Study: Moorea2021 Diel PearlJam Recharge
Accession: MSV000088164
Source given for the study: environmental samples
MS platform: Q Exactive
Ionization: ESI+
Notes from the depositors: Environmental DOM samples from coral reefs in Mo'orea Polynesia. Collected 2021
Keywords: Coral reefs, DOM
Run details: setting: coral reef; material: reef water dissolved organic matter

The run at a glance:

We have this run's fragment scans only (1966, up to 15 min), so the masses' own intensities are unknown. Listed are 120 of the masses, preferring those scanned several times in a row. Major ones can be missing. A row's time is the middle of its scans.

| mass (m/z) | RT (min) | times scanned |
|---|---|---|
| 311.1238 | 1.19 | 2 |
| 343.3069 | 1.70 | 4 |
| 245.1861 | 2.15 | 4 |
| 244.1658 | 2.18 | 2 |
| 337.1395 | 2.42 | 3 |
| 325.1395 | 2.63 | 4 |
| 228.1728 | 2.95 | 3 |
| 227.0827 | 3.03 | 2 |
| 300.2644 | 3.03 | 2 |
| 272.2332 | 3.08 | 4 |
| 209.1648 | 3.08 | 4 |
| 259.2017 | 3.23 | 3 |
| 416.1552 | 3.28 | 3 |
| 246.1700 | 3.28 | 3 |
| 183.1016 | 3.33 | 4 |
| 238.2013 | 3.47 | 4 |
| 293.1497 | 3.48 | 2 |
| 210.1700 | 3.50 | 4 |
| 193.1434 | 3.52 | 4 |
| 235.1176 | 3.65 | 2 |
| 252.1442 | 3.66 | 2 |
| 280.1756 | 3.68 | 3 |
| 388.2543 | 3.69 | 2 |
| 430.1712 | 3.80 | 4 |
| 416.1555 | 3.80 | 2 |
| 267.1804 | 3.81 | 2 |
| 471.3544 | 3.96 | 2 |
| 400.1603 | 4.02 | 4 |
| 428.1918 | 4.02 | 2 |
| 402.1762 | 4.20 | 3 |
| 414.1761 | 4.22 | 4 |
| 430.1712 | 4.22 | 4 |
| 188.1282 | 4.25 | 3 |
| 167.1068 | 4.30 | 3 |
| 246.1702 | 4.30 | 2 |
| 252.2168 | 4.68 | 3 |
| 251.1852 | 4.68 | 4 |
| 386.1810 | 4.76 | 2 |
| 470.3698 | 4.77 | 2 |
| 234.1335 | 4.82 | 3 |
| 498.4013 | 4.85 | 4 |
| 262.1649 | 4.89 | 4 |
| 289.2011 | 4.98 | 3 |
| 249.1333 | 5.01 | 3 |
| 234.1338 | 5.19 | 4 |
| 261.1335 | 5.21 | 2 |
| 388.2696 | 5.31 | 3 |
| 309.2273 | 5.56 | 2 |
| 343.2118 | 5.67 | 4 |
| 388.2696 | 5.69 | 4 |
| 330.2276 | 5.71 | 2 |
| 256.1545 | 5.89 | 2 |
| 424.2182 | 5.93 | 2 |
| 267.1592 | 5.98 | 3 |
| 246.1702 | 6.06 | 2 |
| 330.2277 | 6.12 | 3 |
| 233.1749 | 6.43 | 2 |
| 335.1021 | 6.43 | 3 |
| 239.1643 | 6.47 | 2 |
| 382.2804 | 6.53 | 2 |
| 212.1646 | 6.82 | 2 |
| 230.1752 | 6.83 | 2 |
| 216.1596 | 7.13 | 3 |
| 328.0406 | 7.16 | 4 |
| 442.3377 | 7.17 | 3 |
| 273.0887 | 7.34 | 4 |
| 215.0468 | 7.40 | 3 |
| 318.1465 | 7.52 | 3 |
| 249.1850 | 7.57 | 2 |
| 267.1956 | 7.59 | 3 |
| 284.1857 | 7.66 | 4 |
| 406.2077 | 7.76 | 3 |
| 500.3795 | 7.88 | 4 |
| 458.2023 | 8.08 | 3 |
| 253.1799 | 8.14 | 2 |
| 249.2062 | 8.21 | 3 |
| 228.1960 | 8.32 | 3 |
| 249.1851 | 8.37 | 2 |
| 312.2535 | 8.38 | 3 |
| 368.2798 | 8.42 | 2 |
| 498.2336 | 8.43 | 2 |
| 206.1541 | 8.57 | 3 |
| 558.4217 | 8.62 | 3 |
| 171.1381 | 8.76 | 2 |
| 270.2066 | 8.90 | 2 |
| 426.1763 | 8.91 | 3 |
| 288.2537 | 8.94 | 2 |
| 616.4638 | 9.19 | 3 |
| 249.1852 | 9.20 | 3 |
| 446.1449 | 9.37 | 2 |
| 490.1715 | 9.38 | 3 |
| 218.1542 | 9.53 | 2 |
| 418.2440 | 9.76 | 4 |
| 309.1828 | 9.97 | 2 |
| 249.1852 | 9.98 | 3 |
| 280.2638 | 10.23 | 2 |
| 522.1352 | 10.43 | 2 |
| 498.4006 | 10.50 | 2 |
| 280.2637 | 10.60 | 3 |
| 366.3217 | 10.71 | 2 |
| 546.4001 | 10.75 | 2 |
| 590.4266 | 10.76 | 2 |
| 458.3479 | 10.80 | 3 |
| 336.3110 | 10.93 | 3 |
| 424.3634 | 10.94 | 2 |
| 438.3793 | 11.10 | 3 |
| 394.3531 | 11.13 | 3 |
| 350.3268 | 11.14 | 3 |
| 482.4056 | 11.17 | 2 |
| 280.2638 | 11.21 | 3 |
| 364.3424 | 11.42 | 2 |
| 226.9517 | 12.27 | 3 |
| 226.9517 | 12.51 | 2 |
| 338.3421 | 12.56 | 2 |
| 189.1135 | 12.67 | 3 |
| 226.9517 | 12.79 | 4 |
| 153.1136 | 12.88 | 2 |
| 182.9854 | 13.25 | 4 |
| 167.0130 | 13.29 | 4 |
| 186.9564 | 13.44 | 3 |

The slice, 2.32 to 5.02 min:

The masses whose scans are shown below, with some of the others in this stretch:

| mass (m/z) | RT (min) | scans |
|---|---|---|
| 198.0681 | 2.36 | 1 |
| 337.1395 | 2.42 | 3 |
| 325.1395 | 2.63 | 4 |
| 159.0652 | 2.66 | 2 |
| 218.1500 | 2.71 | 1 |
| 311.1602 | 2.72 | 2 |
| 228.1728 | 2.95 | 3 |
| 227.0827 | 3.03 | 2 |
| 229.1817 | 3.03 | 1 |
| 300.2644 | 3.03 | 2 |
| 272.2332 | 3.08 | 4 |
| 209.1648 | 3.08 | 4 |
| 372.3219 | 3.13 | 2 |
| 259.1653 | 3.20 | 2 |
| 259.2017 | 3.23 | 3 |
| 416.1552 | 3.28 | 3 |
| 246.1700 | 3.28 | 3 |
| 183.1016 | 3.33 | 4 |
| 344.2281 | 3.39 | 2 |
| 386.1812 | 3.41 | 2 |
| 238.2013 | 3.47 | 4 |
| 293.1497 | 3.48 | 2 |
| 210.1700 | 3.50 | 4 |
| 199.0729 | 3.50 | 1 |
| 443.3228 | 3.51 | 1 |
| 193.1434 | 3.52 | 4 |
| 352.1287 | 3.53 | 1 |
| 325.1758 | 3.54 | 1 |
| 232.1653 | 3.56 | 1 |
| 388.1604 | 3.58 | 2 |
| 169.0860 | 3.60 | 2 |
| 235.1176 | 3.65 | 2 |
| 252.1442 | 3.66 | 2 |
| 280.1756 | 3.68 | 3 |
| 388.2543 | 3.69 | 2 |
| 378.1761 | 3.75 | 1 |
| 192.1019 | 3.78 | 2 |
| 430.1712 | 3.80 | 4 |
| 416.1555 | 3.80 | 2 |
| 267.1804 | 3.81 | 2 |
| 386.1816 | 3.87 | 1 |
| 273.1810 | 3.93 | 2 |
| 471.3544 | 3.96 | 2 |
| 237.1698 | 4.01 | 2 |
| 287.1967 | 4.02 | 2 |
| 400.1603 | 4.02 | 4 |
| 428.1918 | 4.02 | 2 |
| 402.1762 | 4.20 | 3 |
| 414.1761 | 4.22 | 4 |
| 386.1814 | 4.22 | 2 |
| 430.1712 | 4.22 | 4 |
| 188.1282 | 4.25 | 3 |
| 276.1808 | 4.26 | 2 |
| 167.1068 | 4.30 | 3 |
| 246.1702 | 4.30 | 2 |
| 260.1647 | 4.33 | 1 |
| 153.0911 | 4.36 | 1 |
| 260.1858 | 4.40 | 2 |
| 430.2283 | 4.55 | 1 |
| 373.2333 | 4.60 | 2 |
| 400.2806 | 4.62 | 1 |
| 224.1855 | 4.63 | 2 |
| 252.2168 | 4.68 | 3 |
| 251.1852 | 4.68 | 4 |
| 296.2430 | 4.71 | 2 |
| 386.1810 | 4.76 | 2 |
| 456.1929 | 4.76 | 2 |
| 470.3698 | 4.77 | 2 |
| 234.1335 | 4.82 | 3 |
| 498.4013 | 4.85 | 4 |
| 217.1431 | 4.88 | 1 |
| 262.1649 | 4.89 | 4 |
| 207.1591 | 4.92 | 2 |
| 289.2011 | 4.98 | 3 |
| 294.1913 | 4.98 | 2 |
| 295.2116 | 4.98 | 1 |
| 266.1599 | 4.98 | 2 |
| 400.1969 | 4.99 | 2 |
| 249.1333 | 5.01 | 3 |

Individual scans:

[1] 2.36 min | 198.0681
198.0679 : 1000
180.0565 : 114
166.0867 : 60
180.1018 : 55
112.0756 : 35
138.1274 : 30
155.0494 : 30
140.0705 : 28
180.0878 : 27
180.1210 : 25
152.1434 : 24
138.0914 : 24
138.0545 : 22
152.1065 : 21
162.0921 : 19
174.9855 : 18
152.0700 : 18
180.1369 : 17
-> Losses from the precursor: H2O to 180.0565, HCl to 162.0921. Small ions: 138.0914 C8H12NO+, 112.0756 C6H10NO+.

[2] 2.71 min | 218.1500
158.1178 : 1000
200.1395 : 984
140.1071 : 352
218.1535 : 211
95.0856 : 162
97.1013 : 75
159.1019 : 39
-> Composition C9H20N3O3+; not identified further. (p = 0.98).
Fragment ions: 95.0856 = C7H11+ loss of C2H9N3O3; 97.1013 = C7H13+ loss of C2H7N3O3; 140.1071 = C8H14NO+ loss of CH6N2O2; 158.1178 = C8H16NO2+ loss of CH4N2O; 200.1395 = C9H18N3O2+ loss of H2O

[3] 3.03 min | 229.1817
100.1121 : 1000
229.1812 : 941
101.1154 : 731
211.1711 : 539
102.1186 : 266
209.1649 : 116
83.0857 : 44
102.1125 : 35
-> Tentative composition C12H23N2O2+. What was isolated is the M+2 isotope of that ion.

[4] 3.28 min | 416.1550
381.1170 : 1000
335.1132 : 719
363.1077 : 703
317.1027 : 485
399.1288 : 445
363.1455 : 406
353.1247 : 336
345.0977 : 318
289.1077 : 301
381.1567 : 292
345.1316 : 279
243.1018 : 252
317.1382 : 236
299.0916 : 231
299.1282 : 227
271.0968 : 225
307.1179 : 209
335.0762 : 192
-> Likely formula C18H22O10 ([M+NH4]+, ion C18H26NO10+). (p = 0.97).
Fragment ions: 243.1018 = C15H15O3+; 271.0968 = C16H15O4+; 289.1077 = C16H17O5+; 299.0916 = C17H15O5+; 307.1179 = C16H19O6+ loss of C2H7NO4; 317.1027 = C17H17O6+; 335.0762 = C16H15O8+; 335.1132 = C17H19O7+; 345.0977 = C18H17O7+; 353.1247 = C17H21O8+ loss of CH5NO2; 363.1077 = C18H19O8+ loss of 2 H2O + NH3; 399.1288 = C18H23O10+ loss of NH3

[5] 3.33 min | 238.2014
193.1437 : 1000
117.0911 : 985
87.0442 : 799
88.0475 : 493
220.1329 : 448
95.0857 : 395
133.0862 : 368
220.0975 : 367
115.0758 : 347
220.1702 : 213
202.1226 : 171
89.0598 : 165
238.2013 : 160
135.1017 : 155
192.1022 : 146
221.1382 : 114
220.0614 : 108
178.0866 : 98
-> Likely formula C11H24O4 ([M+NH4]+, ion C11H28NO4+). A better scan would help confirm this. (p = 0.81).
Fragment ions: 87.0442 = C4H7O2+; 89.0598 = C4H9O2+; 95.0857 = C7H11+; 115.0758 = C6H11O2+; 117.0911 = C6H13O2+; 135.1017 = C6H15O3+ loss of C5H13NO; 193.1437 = C9H21O4+ loss of C2H7N; 238.2013 = precursor

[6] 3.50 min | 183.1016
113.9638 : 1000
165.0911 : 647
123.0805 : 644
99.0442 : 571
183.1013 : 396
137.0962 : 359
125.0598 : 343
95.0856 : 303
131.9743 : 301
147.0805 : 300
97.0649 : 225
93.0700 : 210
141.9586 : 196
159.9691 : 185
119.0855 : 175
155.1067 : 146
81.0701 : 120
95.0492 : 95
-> Likely formula C10H14O3 ([M+H]+, ion C10H15O3+). (p = 0.84).
Fragment ions: 81.0701 = C6H9+ loss of C4H6O3; 93.0700 = C7H9+ loss of C3H6O3; 95.0492 = C6H7O+ loss of C4H8O2; 95.0856 = C7H11+ loss of C3H4O3; 97.0649 = C6H9O+ loss of C4H6O2; 99.0442 = C5H7O2+ loss of C5H8O; 119.0855 = C9H11+ loss of CH2O2 + H2O; 123.0805 = C8H11O+ loss of C2H4O2; 125.0598 = C7H9O2+ loss of C3H6O; 137.0962 = C9H13O+ loss of CH2O2; 147.0805 = C10H11O+ loss of 2 H2O; 155.1067 = C9H15O2+ loss of CO; 165.0911 = C10H13O2+ loss of H2O; 183.1013 = precursor

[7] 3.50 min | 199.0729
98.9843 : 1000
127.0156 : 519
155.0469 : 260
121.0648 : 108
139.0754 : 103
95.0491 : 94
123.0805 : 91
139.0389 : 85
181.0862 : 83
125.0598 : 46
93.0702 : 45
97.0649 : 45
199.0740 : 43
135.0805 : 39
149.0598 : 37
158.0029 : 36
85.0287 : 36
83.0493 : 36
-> Tentative composition C6H16O5P+. (p = 0.57).
Candidates for C6H15O5P [M+H]+, with the chance of each: 0.15 ethyl [(2R)-2-hydroxybutyl] hydrogen phosphate, CCOP(=O)(O)OCC(O)CC; 0.03 1-ethoxyethyl ethyl hydrogen phosphate, CCOC(C)OP(=O)(O)OCC; 0.82 none of these
Fragment ions: 95.0491 = C6H7O+; 97.0649 = C6H9O+; 98.9843 = H4O4P+ loss of C6H12O; 127.0156 = C2H8O4P+ loss of C4H8O; 155.0469 = C4H12O4P+ loss of C2H4O; 199.0740 = precursor

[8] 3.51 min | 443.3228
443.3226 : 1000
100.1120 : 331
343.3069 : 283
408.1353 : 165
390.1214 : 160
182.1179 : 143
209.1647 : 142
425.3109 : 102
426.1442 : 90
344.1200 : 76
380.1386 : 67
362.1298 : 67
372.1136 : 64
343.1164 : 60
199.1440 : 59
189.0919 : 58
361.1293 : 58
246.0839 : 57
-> Small ions: 100.1120 C6H14N+.

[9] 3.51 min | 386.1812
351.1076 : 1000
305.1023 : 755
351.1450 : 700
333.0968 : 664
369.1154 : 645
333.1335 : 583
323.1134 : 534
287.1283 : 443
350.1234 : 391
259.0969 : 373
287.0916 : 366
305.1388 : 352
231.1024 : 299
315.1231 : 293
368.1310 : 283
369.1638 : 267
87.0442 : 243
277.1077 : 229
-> Likely formula C18H24O8 ([M+NH4]+, ion C18H28NO8+). (p = 0.96).
Fragment ions: 87.0442 = C4H7O2+; 259.0969 = C15H15O4+; 277.1077 = C15H17O5+; 287.0916 = C16H15O5+; 287.1283 = C17H19O4+; 305.1023 = C16H17O6+; 305.1388 = C17H21O5+; 315.1231 = C18H19O5+; 323.1134 = C16H19O7+; 333.1335 = C18H21O6+ loss of 2 H2O + NH3; 351.1450 = C18H23O7+ loss of H2O + NH3

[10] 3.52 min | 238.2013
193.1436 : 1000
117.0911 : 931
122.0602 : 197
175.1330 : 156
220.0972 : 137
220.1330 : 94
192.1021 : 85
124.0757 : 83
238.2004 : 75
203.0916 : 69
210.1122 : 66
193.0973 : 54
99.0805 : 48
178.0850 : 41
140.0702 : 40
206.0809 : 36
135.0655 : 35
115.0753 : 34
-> Likely formula C11H24O4 ([M+NH4]+, ion C11H28NO4+). (p = 0.87).
Fragment ions: 99.0805 = C6H11O+; 117.0911 = C6H13O2+; 175.1330 = C9H19O3+; 193.1436 = C9H21O4+ loss of C2H7N; 238.2004 = precursor

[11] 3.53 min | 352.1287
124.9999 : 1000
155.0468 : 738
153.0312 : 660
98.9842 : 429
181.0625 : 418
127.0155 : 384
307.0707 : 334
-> Losses from the precursor: C2H7N to 307.0707. Tentative formulas, best first: C15H24NNaO5P+ 0.11.

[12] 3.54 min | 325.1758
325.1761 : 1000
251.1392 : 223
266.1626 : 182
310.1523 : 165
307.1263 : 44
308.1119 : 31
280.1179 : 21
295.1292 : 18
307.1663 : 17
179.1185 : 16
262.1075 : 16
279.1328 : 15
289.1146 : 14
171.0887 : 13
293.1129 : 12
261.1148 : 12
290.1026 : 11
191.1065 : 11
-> Tentative composition C16H25N2O5+. (p = 0.69).
Fragment ions: 179.1185 = C10H15N2O+ loss of C6H10O4; 191.1065 = C12H15O2+ loss of C4H10N2O3; 251.1392 = C13H19N2O3+ loss of C3H6O2; 262.1075 = C14H16NO4+; 266.1626 = C14H22N2O3+•; 280.1179 = C14H18NO5+ loss of C2H7N; 295.1292 = C14H19N2O5+ loss of C2H6; 307.1663 = C16H23N2O4+ loss of H2O; 310.1523 = C15H22N2O5+•; 325.1761 = precursor

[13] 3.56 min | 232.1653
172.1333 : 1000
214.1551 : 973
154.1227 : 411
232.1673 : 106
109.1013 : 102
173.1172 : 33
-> Likely formula C10H21N3O3 ([M+H]+, ion C10H22N3O3+). (p = 0.94).
Fragment ions: 109.1013 = C8H13+ loss of C2H9N3O3; 154.1227 = C9H16NO+ loss of CH6N2O2; 172.1333 = C9H18NO2+ loss of CH4N2O; 214.1551 = C10H20N3O2+ loss of H2O; 232.1673 = precursor

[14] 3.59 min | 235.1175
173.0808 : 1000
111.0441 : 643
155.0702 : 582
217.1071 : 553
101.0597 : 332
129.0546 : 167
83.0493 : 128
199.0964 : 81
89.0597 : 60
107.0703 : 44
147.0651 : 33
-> [M+H]+ of C10H18O6; best candidate, uncertain: 6-[2-(2-hydroxyethoxy)ethoxy]-6-oxohexanoic acid, O=C(O)CCCCC(=O)OCCOCCO. (p = 0.53). Class: Hydroxy acids and derivatives.
Candidates for C10H18O6 [M+H]+, with the chance of each: 0.53 6-[2-(2-hydroxyethoxy)ethoxy]-6-oxohexanoic acid, O=C(O)CCCCC(=O)OCCOCCO; 0.18 bis(2-hydroxyethyl) hexanedioate, O=C(CCCCC(=O)OCCO)OCCO; 0.29 none of these
Fragment ions: 83.0493 = C5H7O+ loss of C5H12O5; 89.0597 = C4H9O2+ loss of C6H10O4; 101.0597 = C5H9O2+ loss of C5H10O4; 107.0703 = C4H11O3+ loss of C6H8O3; 111.0441 = C6H7O2+; 129.0546 = C6H9O3+ loss of C4H10O3; 155.0702 = C8H11O3+; 173.0808 = C8H13O4+ loss of C2H6O2; 199.0964 = C10H15O4+ loss of 2 H2O; 217.1071 = C10H17O5+ loss of H2O

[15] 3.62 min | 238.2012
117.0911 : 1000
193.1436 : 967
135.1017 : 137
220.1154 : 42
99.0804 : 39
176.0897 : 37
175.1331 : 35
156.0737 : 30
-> Tentative composition C11H28NO4+. (p = 0.67).
Candidates for C11H24O4 [M+NH4]+, with the chance of each: 0.13 1-[1-(1-ethoxypropan-2-yloxy)propan-2-yloxy]propan-2-ol, CCOCC(C)OCC(C)OCC(C)O; 0.05 3-[3-(3-ethoxypropoxy)propoxy]propan-1-ol, CCOCCCOCCCOCCCO; 0.82 none of these
Fragment ions: 117.0911 = C6H13O2+; 135.1017 = C6H15O3+ loss of C5H13NO; 193.1436 = C9H21O4+ loss of C2H7N

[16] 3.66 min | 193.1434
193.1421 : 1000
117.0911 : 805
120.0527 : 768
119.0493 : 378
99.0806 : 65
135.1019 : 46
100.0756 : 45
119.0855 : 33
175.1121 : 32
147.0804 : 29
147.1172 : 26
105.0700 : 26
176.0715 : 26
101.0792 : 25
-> Small ions: 135.1019 C6H15O3+, 117.0911 C6H13O2+.

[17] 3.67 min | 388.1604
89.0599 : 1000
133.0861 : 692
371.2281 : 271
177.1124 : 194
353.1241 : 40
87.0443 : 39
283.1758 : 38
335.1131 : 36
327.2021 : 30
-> Likely formula C17H22O9 ([M+NH4]+, ion C17H26NO9+). (p = 0.87).
Fragment ions: 89.0599 = C4H9O2+; 133.0861 = C6H13O3+; 177.1124 = C8H17O4+; 353.1241 = C17H21O8+ loss of H2O + NH3

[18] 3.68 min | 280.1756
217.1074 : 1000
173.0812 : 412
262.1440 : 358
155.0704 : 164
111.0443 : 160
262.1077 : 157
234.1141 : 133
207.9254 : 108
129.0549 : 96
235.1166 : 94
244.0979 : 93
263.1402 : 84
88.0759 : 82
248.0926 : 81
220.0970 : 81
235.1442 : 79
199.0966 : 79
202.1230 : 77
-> Likely formula C12H22O6 ([M+NH4]+, ion C12H26NO6+).

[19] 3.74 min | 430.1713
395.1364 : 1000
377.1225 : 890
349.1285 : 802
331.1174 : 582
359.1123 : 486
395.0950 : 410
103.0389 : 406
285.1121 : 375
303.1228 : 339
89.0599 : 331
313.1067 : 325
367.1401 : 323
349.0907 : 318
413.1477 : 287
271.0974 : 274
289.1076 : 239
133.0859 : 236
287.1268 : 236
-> Likely formula C19H24O10 ([M+NH4]+, ion C19H28NO10+). (p = 0.95).
Fragment ions: 89.0599 = C4H9O2+; 103.0389 = C4H7O3+; 133.0859 = C6H13O3+; 271.0974 = C16H15O4+; 285.1121 = C17H17O4+; 289.1076 = C16H17O5+; 303.1228 = C17H19O5+; 313.1067 = C18H17O5+; 331.1174 = C18H19O6+; 349.1285 = C18H21O7+; 359.1123 = C19H19O7+; 367.1401 = C18H23O8+ loss of CH5NO2; 377.1225 = C19H21O8+ loss of 2 H2O + NH3

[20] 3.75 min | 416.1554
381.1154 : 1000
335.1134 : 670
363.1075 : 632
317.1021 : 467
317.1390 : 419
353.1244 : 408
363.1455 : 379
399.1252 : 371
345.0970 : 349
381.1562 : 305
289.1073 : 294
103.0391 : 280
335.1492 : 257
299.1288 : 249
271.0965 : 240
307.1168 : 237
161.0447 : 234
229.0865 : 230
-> Likely formula C18H22O10 ([M+NH4]+, ion C18H26NO10+). (p = 0.97).
Fragment ions: 103.0391 = C4H7O3+; 161.0447 = C6H9O5+; 271.0965 = C16H15O4+; 289.1073 = C16H17O5+; 317.1021 = C17H17O6+; 335.1134 = C17H19O7+; 345.0970 = C18H17O7+; 353.1244 = C17H21O8+ loss of CH5NO2; 363.1075 = C18H19O8+ loss of 2 H2O + NH3

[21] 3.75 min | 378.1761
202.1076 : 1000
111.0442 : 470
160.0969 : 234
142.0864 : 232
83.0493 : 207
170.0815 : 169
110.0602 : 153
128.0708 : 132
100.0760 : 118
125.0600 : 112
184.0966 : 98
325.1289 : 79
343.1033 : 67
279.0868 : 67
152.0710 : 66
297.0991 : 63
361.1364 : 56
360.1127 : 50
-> Tentative composition C16H28NO9+. (p = 0.75).
Fragment ions: 83.0493 = C5H7O+; 100.0760 = C5H10NO+; 110.0602 = C6H8NO+; 111.0442 = C6H7O2+; 125.0600 = C7H9O2+; 128.0708 = C6H10NO2+; 142.0864 = C7H12NO2+; 152.0710 = C8H10NO2+; 160.0969 = C7H14NO3+; 170.0815 = C8H12NO3+; 184.0966 = C9H14NO3+ loss of C7H14O6; 202.1076 = C9H16NO4+ loss of C7H12O5; 279.0868 = C14H15O6+; 325.1289 = C16H21O7+ loss of 2 H2O + NH3

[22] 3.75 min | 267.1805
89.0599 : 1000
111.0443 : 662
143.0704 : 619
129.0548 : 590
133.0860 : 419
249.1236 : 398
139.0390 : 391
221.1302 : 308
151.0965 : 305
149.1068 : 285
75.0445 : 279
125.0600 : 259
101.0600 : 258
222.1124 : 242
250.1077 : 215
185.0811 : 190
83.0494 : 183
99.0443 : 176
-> Small ions: 151.0965 C6H15O4+, 133.0860 C6H13O3+, 89.0599 C4H9O2+, 75.0445 C3H7O2+. Tentative formulas, best first: C12H27O6+ 0.50.

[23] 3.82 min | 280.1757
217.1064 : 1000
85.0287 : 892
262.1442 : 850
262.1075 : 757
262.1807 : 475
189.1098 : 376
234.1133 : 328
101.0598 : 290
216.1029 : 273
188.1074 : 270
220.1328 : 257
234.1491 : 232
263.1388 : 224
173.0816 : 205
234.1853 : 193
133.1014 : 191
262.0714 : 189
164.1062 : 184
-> Composition C12H26NO6+; not identified further. A better scan would help confirm this.

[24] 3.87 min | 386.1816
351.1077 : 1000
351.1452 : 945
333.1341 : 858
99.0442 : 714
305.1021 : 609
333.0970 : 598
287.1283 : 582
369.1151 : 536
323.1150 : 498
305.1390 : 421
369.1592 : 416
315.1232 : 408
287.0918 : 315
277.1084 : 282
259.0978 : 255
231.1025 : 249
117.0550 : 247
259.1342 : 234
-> Likely formula C18H24O8 ([M+NH4]+, ion C18H28NO8+). (p = 0.97).
Fragment ions: 99.0442 = C5H7O2+; 117.0550 = C5H9O3+; 259.0978 = C15H15O4+; 287.0918 = C16H15O5+; 287.1283 = C17H19O4+; 305.1021 = C16H17O6+; 305.1390 = C17H21O5+; 315.1232 = C18H19O5+; 333.1341 = C18H21O6+ loss of 2 H2O + NH3; 351.1452 = C18H23O7+ loss of H2O + NH3

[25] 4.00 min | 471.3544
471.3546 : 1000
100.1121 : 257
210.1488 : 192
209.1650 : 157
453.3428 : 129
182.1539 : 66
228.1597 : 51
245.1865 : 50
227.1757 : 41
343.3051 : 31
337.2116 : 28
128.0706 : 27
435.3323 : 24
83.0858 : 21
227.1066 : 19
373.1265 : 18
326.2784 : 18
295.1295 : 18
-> Tentatively NCCCCCCNC(=O)CCCCC(=O)NCCCCCCNC(=O)CCCCC(=O)O or a related isomer (C24H46N4O5, [M+H]+). (p = 0.52).
Candidates for C24H46N4O5 [M+H]+, with the chance of each: 0.40 NCCCCCCNC(=O)CCCCC(=O)NCCCCCCNC(=O)CCCCC(=O)O; 0.60 none of these
Fragment ions: 83.0858 = C6H11+; 100.1121 = C6H14N+; 128.0706 = C6H10NO2+; 182.1539 = C11H20NO+; 209.1650 = C12H21N2O+; 210.1488 = C12H20NO2+; 227.1066 = C15H15O2+; 227.1757 = C12H23N2O2+; 228.1597 = C12H22NO3+; 245.1865 = C12H25N2O3+; 435.3323 = C24H43N4O3+ loss of 2 H2O; 453.3428 = C24H45N4O4+ loss of H2O; 471.3546 = precursor

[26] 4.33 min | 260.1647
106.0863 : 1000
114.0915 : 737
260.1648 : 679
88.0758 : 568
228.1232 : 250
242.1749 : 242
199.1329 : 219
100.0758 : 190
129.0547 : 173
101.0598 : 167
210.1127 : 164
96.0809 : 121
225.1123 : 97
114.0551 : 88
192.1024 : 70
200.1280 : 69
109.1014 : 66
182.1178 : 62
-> Composition C16H22NO2+; not identified further. (p = 0.99).
Fragment ions: 88.0758 = C4H10NO+ loss of C12H12O; 96.0809 = C6H10N+ loss of C10H12O2; 100.0758 = C5H10NO+ loss of C11H12O; 101.0598 = C5H9O2+ loss of C11H13N; 106.0863 = C4H12NO2+ loss of C12H10; 109.1014 = C8H13+ loss of C8H9NO2; 114.0551 = C5H8NO2+ loss of C11H14; 114.0915 = C6H12NO+ loss of C10H10O; 182.1178 = C10H16NO2+ loss of C6H6; 192.1024 = C11H14NO2+ loss of C5H8; 260.1648 = precursor

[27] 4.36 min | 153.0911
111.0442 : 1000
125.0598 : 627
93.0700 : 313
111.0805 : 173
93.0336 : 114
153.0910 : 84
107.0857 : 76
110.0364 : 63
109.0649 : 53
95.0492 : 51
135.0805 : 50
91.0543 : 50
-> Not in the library, but it fragments like 2-Methyl-5-(prop-1-en-2-yl)cyclohex-3-enone (C=C(C)C1C=CC(C)C(=O)C1) offset by +1.9793 = +O -CH2. 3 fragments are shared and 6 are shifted. So [M+H]+ of C9H12O2. The formula is firmer than the structure.
Fragment ions: 91.0543 = C7H7+ loss of C2H6O2; 93.0336 = C6H5O+ loss of C3H8O; 93.0700 = C7H9+ loss of C2H4O2; 95.0492 = C6H7O+ loss of C3H6O; 107.0857 = C8H11+ loss of CH2O2; 109.0649 = C7H9O+ loss of C2H4O; 111.0442 = C6H7O2+ loss of C3H6; 111.0805 = C7H11O+ loss of C2H2O; 125.0598 = C7H9O2+ loss of C2H4; 135.0805 = C9H11O+ loss of H2O; 153.0910 = precursor

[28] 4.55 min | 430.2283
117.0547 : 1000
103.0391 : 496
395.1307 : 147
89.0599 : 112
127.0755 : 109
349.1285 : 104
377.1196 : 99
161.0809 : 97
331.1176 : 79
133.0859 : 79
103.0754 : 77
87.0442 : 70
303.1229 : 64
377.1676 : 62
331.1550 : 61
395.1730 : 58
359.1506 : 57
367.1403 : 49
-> Likely formula C17H32O11 ([M+NH4]+, ion C17H36NO11+). (p = 0.99). Class: Carboxylic acids and derivatives.
Candidates for C17H32O11 [M+NH4]+, with the chance of each: 0.44 COC(=O)COCCOCCOCCOCCOCCOCCOCC(=O)O; 0.56 none of these
Fragment ions: 87.0442 = C4H7O2+; 89.0599 = C4H9O2+; 103.0391 = C4H7O3+; 103.0754 = C5H11O2+; 117.0547 = C5H9O3+; 127.0755 = C7H11O2+; 133.0859 = C6H13O3+; 161.0809 = C7H13O4+

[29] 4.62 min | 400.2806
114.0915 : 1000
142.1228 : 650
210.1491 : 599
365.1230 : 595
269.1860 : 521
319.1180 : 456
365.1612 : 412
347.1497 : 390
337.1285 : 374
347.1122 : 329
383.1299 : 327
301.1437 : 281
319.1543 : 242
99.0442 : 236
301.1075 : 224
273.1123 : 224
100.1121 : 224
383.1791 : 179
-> Small ions: 142.1228 C8H16NO+, 114.0915 C6H12NO+, 100.1121 C6H14N+, 99.0442 C5H7O2+.

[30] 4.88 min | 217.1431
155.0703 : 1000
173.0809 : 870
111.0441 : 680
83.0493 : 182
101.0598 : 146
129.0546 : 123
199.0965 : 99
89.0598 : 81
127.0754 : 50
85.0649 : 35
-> Likely formula C11H20O4 ([M+H]+, ion C11H21O4+). (p = 0.95).
Fragment ions: 83.0493 = C5H7O+ loss of C6H14O3; 89.0598 = C4H9O2+ loss of C7H12O2; 101.0598 = C5H9O2+ loss of C6H12O2; 111.0441 = C6H7O2+; 127.0754 = C7H11O2+ loss of C4H10O2; 129.0546 = C6H9O3+ loss of C5H12O; 155.0703 = C8H11O3+; 173.0809 = C8H13O4+ loss of C3H8

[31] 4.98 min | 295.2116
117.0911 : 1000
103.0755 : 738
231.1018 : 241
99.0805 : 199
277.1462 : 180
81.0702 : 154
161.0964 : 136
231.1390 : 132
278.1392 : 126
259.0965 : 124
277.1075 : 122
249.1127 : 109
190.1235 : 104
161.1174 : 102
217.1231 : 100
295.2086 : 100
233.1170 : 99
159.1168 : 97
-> Likely formula C14H30O6 ([M+H]+, ion C14H31O6+). (p = 0.90).
Fragment ions: 81.0702 = C6H9+; 99.0805 = C6H11O+; 103.0755 = C5H11O2+ loss of C9H20O4; 117.0911 = C6H13O2+ loss of C8H18O4; 159.1168 = C12H15+; 161.0964 = C11H13O+; 161.1174 = C8H17O3+ loss of C6H14O3; 295.2086 = precursor

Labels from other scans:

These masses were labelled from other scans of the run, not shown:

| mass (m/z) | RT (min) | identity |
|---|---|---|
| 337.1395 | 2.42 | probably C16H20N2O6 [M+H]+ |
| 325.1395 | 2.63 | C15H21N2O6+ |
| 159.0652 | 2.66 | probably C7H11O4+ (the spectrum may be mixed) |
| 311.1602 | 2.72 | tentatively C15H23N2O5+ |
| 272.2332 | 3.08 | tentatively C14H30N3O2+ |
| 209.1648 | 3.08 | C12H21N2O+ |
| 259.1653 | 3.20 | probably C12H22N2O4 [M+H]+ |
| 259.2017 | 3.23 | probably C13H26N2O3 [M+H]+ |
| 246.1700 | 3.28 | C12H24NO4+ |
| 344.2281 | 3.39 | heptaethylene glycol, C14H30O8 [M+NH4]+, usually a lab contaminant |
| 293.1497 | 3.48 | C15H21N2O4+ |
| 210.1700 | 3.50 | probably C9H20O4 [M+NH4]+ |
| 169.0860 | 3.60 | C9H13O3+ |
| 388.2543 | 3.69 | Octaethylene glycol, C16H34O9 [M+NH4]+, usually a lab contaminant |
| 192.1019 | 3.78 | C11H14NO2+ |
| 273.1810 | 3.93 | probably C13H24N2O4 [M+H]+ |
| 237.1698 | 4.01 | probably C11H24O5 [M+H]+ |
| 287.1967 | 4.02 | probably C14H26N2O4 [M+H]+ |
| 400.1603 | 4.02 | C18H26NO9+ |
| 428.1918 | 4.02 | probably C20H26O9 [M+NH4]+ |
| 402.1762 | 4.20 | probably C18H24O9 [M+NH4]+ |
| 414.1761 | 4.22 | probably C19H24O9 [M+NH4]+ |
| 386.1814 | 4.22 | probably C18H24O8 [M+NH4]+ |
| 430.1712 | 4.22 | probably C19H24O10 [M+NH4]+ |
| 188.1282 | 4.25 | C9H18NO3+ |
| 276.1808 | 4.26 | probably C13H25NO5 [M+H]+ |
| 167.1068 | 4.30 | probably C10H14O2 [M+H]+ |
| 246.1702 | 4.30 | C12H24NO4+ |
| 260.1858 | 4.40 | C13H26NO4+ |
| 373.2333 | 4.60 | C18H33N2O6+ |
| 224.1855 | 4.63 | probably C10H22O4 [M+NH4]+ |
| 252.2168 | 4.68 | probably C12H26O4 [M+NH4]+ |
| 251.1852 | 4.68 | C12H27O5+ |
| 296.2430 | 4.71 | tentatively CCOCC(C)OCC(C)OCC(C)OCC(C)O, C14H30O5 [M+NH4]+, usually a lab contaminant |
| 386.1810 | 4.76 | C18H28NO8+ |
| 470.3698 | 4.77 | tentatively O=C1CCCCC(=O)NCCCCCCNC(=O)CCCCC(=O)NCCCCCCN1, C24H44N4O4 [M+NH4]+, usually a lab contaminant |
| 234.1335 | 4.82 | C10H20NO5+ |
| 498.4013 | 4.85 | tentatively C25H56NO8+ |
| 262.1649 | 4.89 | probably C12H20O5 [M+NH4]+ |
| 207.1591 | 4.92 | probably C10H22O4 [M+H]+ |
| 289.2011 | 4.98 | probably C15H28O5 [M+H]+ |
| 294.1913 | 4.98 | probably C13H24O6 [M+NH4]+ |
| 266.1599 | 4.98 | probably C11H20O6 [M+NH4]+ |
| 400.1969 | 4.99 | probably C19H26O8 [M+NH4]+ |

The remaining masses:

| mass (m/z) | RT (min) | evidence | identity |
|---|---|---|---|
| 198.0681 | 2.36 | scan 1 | unassigned |
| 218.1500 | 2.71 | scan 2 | C9H20N3O3+ |
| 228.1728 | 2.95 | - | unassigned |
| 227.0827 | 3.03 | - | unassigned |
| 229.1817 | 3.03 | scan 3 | perhaps an isotope peak of C12H23N2O2+ |
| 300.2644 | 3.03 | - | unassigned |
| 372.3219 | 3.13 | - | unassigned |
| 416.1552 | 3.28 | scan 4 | probably C18H22O10 [M+NH4]+ |
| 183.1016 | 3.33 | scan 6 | probably C10H14O3 [M+H]+ |
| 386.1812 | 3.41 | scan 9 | probably C18H24O8 [M+NH4]+ |
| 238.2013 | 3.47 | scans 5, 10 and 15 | probably C11H24O4 [M+NH4]+ |
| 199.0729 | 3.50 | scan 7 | tentatively C6H16O5P+ |
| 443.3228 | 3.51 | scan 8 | unassigned |
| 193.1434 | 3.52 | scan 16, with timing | probably [M+H]+ of the molecule that gives 210.1700 (C9H20O4) |
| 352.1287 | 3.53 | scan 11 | unassigned |
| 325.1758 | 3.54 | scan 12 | tentatively C16H25N2O5+ |
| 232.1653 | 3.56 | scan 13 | probably C10H21N3O3 [M+H]+ |
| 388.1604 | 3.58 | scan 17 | probably C17H22O9 [M+NH4]+ |
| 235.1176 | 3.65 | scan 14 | tentatively 6-[2-(2-hydroxyethoxy)ethoxy]-6-oxohexanoic acid, C10H18O6 [M+H]+, usually a lab contaminant |
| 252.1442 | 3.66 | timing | probably [M+NH4]+ of the molecule that gives 235.1176 (C10H18O6), usually a lab contaminant |
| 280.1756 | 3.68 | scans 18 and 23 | probably C12H22O6 [M+NH4]+ |
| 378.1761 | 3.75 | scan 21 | tentatively C16H28NO9+ |
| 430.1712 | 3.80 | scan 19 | probably C19H24O10 [M+NH4]+ |
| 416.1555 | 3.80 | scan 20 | probably C18H22O10 [M+NH4]+ |
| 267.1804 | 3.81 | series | likely an ethoxylated polymer, in a series 44.026 Da apart in neutral mass |
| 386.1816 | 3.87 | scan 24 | probably C18H24O8 [M+NH4]+ |
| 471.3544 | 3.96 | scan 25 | tentatively NCCCCCCNC(=O)CCCCC(=O)NCCCCCCNC(=O)CCCCC(=O)O or an isomer, C24H46N4O5 [M+H]+, usually a lab contaminant |
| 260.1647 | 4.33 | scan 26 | C16H22NO2+ |
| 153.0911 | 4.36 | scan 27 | probably C9H12O2 [M+H]+ |
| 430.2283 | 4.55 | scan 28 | probably C17H32O11 [M+NH4]+ |
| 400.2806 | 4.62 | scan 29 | unassigned |
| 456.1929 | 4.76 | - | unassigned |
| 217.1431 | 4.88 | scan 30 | probably C11H20O4 [M+H]+ |
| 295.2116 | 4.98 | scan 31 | probably C14H30O6 [M+H]+ |
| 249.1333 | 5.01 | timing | probably [M+H]+ of the molecule that gives 266.1599 (C11H20O6) |

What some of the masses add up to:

- At 3.50 min, 2 masses probably come from one molecule, C9H20O4: 210.1700 [M+NH4]+ and 193.1434 [M+H]+.
- At 3.65 min, 2 masses probably come from one molecule, tentatively 6-[2-(2-hydroxyethoxy)ethoxy]-6-oxohexanoic acid (C10H18O6), usually a lab contaminant: 235.1176 [M+H]+ and 252.1442 [M+NH4]+.
- At 4.98 min, 2 masses probably come from one molecule, C11H20O6: 266.1599 [M+NH4]+ and 249.1333 [M+H]+.